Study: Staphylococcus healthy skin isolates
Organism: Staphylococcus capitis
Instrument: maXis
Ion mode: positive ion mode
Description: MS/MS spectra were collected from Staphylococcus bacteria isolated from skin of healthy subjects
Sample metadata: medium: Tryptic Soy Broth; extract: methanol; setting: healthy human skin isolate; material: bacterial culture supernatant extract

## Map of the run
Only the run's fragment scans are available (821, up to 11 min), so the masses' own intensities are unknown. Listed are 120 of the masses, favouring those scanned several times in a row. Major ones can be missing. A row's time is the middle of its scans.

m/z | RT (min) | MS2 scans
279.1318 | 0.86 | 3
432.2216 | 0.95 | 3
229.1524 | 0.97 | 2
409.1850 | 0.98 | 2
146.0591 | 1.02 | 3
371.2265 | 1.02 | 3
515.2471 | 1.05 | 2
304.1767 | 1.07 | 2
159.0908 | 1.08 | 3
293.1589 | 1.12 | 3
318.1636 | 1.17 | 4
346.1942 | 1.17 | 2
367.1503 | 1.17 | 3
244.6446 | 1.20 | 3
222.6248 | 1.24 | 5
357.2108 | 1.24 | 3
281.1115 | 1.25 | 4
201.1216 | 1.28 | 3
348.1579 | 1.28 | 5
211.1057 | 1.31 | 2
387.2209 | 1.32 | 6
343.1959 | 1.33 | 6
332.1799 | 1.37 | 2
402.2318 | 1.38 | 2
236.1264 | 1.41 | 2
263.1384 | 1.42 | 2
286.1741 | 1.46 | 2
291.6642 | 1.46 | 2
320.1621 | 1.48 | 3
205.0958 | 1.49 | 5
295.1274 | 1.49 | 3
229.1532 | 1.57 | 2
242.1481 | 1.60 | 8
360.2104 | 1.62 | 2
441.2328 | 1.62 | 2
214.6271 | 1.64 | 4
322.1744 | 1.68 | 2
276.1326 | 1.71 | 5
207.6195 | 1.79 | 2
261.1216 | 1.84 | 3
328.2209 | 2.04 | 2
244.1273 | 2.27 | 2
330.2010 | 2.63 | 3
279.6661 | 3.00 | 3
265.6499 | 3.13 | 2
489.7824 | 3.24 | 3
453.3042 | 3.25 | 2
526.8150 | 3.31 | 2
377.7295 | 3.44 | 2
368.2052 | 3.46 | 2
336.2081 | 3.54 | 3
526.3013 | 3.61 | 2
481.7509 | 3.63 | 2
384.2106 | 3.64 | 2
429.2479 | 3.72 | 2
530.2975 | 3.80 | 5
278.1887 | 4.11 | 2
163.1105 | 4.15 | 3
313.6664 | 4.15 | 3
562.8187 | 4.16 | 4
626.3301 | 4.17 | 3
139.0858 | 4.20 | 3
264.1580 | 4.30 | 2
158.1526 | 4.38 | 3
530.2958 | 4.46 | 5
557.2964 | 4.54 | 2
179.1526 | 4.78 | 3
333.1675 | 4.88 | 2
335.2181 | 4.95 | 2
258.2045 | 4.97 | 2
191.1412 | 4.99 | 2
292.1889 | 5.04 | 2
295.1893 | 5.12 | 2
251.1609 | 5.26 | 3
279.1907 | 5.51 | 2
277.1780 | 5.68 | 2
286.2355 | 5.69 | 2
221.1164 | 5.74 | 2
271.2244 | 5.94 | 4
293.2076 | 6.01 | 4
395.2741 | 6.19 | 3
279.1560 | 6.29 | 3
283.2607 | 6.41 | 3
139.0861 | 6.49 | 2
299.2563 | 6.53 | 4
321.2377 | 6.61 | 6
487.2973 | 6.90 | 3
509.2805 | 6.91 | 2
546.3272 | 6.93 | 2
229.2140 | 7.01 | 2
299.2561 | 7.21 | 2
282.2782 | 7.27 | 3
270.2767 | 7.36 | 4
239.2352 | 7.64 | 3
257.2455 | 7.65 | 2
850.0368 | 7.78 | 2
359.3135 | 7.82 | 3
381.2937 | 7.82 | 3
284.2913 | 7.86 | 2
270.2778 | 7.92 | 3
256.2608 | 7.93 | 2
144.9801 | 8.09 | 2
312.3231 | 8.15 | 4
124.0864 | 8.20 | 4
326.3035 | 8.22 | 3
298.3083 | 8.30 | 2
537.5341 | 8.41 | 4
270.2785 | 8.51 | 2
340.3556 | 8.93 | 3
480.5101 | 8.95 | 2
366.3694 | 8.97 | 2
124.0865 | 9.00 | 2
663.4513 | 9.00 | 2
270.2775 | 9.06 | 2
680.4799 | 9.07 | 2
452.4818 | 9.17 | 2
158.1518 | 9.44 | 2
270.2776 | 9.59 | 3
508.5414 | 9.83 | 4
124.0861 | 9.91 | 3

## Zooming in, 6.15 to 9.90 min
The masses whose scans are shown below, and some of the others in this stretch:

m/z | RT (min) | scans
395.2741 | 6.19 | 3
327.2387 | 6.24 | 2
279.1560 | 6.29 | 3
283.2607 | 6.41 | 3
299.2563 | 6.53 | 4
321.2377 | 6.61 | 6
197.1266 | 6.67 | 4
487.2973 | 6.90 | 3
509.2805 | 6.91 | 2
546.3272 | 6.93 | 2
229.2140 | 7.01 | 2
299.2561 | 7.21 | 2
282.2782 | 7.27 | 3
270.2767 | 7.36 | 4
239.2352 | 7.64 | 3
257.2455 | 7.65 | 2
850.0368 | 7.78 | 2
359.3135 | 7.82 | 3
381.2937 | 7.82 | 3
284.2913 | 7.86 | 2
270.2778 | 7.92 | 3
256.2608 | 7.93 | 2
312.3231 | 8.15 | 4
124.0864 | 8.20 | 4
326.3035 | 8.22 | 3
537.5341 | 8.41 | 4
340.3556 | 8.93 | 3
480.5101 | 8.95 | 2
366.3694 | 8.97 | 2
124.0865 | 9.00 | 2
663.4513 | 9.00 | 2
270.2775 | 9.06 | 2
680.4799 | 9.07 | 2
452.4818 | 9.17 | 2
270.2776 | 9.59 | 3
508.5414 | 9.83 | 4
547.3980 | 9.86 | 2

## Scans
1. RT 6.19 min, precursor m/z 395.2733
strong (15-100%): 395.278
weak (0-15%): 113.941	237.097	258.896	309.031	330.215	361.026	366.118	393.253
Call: Ion formula probably C21H40NaO5+. Another ion of the same compound would help confirm this.

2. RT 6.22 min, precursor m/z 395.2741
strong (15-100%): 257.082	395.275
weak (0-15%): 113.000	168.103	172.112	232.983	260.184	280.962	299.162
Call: Ion formula probably C21H40NaO5+. Another ion of the same compound would help confirm this.

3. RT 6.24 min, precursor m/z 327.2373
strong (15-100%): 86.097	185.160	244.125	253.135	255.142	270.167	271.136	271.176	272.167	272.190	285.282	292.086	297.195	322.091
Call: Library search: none. Formula: undetermined. Precursor loses C4H8 to 271.176. By mass alone: 86.097 C5H12N+. Commonly read as 86.097 (leucine or isoleucine immonium), though other structures fit.

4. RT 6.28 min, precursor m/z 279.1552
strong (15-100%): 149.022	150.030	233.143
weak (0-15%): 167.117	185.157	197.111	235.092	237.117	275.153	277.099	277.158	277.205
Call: [M+H]+ of C16H22O4; a weak lead is Dibutyl phthalate, CCCCOC(=O)c1ccccc1C(=O)OCCCC or something close to it. A better scan would help confirm this.
Candidates for C16H22O4 [M+H]+, with the chance of each:
  Dibutyl phthalate, CCCCOC(=O)c1ccccc1C(=O)OCCCC (47%)
  none of these (53%)
Peaks:
  149.022 = C8H5O3+

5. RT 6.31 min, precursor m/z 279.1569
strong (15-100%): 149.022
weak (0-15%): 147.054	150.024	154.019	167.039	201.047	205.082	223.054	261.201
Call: C16H23O4+; most likely C16H22O4 as [M+H]+. No structure assigned. A better scan would help confirm this.
Peaks:
  149.022 = C8H5O3+

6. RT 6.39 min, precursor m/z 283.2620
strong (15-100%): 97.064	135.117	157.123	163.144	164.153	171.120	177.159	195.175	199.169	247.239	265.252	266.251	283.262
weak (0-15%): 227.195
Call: Probably FA 18:1, C18H34O2, as [M+H]+.
Peaks:
  283.262 = precursor
  265.252 = C18H33O+ (H2O lost)
  247.239 = C18H31+ (2 H2O lost)
  199.169 = C12H23O2+ (C6H12 lost)
  195.175 = C13H23O+ (C5H12O lost)
  157.123 = C9H17O2+
  135.117 = C10H15+
  97.064 = C6H9O+

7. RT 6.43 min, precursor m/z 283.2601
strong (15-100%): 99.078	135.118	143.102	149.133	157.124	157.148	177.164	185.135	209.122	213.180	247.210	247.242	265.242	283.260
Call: Ion formula probably C18H35O2+. Much of the strong signal is not assigned to this ion.

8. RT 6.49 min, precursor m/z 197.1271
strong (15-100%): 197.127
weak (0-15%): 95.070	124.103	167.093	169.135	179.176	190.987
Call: Ion formula probably C10H17N2O2+. A better scan would help confirm this.

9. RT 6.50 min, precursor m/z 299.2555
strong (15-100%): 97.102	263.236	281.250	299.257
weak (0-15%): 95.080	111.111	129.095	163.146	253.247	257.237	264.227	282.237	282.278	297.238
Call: Ion formula probably C18H35O3+.

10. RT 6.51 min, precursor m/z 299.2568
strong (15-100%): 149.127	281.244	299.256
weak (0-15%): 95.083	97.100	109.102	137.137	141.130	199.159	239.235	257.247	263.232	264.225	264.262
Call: C18H35O3+; most likely C18H34O3 as [M+H]+. No structure assigned.

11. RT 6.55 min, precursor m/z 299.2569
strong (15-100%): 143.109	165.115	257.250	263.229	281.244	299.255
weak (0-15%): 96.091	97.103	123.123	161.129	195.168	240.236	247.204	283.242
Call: Ion formula probably C18H35O3+. A better scan would help confirm this. Much of the strong signal is not assigned to this ion.

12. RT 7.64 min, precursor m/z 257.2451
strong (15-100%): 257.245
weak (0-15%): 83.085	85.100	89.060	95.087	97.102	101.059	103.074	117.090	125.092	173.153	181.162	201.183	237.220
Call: Composition C16H33O2+; not identified further. Likely class: Fatty Acyls. May be an in-source fragment.
Peaks:
  257.245 = precursor
  201.183 = C12H25O2+ (C4H8 lost)
  173.153 = C10H21O2+ (C6H12 lost)
  117.090 = C6H13O2+
  103.074 = C5H11O2+
  101.059 = C5H9O2+
  97.102 = C7H13+
  85.100 = C6H13+
  83.085 = C6H11+

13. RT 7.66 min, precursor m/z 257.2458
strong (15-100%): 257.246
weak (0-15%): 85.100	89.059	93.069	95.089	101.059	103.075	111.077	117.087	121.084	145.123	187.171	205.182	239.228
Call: Composition C16H33O2+; not identified further. Likely class: Fatty Acyls.
Candidates for C16H32O2 [M+H]+, with the chance of each:
  Methyl pentadecanoate, CCCCCCCCCCCCCCC(=O)OC (33%)
  Ethyl myristate, CCCCCCCCCCCCCC(=O)OCC (9%)
  Palmitic acid, CCCCCCCCCCCCCCCC(=O)O (5%)
  none of these (53%)
Peaks:
  257.246 = precursor
  187.171 = C11H23O2+ (C5H10 lost)
  145.123 = C8H17O2+
  103.075 = C5H11O2+
  101.059 = C5H9O2+
  93.069 = C7H9+
  85.100 = C6H13+

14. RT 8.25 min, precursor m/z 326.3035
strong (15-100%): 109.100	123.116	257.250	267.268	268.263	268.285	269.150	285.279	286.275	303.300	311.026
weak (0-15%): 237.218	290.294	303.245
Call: Composition C20H40NO2+; not identified further.
Peaks:
  286.275 = C17H36NO2+ (C3H4 lost)
  285.279 = C18H37O2+ (C2H3N lost)
  268.263 = C17H34NO+ (C3H6O lost)
  267.268 = C18H35O+ (C2H5NO lost)
  123.116 = C9H15+
  109.100 = C8H13+

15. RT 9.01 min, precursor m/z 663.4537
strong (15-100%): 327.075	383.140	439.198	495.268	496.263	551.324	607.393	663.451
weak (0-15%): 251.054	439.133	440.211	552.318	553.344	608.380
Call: [M+H]+ of C42H63O4P. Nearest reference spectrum Tris(2,4-di-tert-butylphenyl)phosphate, CC(C)(C)c1ccc(OP(=O)(Oc2ccc(C(C)(C)C)cc2C(C)(C)C)Oc2ccc(C(C)(C)C)cc2C(C)(C)C)c(C(C)(C)C)c1; the fit is partial, so an isomer is as likely. Class: Organic acids and derivatives > Organic phosphoric acids and derivatives.
Peaks:
  663.451 = precursor
  607.393 = C38H56O4P+ (C4H8 lost)
  551.324 = C34H48O4P+
  495.268 = C30H40O4P+
  383.140 = C22H24O4P+
  327.075 = C18H16O4P+

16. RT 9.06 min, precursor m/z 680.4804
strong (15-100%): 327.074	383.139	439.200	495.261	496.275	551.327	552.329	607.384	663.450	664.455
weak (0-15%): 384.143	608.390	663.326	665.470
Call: Appears at about the same time as scan 15, and the two masses fit one molecule, C42H63O4P, as [M+H]+ there and [M+NH4]+ here. The ion is then C42H67NO4P+.
Peaks:
  663.450 = C42H64O4P+ (NH3 lost)
  607.384 = C38H56O4P+ (C4H11N lost)
  552.329 = C33H47NO4P+
  551.327 = C34H48O4P+
  495.261 = C30H40O4P+
  439.200 = C26H32O4P+
  383.139 = C22H24O4P+

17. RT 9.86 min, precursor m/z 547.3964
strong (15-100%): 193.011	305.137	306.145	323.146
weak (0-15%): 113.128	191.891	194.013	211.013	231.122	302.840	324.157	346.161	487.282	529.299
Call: C33H54O6, [M+H]+: Tris(2-ethylhexyl)trimellitate or an isomer (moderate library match). CCCCC(CC)COC(=O)c1ccc(C(=O)OCC(CC)CCCC)c(C(=O)OCC(CC)CCCC)c1.
Peaks:
  323.146 = C17H23O6+
  305.137 = C17H21O5+
  193.011 = C9H5O5+

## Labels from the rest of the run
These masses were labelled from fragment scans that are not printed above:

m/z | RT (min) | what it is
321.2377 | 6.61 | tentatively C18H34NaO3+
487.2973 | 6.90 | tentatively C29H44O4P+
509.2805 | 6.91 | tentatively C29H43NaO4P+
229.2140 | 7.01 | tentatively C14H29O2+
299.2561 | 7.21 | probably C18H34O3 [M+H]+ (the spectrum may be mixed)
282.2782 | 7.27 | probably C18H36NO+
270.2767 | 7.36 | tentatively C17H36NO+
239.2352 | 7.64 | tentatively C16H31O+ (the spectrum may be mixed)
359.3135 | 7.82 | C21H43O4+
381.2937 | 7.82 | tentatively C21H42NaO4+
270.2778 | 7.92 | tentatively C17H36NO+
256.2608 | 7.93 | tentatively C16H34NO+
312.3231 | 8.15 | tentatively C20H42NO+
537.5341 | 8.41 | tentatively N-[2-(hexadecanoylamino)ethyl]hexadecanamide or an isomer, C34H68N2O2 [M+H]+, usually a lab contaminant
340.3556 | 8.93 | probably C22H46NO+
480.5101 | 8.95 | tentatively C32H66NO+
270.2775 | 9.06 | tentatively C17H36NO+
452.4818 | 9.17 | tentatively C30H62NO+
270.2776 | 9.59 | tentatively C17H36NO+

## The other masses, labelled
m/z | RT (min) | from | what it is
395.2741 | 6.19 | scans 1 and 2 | tentatively C21H40NaO5+
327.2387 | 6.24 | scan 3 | unlabelled
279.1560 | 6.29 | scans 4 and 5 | tentatively Dibutyl phthalate or an isomer, C16H22O4 [M+H]+, usually a lab contaminant
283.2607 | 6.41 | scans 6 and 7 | likely FA 18:1, C18H34O2 [M+H]+
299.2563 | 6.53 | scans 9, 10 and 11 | probably C18H34O3 [M+H]+
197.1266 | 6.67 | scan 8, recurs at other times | tentatively C10H17N2O2+ (perhaps background, or a peak's tail)
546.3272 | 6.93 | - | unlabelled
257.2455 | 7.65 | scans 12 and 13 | C16H33O2+
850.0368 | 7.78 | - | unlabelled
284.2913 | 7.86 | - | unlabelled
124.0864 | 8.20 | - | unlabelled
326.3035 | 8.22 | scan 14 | C20H40NO2+
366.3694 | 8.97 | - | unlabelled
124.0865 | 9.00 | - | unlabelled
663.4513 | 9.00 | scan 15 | tentatively Tris(2,4-di-tert-butylphenyl)phosphate or an isomer, C42H63O4P [M+H]+, usually a lab contaminant
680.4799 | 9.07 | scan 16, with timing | probably [M+NH4]+ of the molecule that gives 663.4513 (tentatively Tris(2,4-di-tert-butylphenyl)phosphate or an isomer), usually a lab contaminant
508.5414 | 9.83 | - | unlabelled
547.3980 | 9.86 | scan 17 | tentatively Tris(2-ethylhexyl)trimellitate or an isomer, C33H54O6 [M+H]+, usually a lab contaminant

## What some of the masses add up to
- At 9.00 min, 2 masses probably come from one molecule, tentatively Tris(2,4-di-tert-butylphenyl)phosphate or an isomer (C42H63O4P), usually a lab contaminant: 663.4513 [M+H]+ and 680.4799 [M+NH4]+.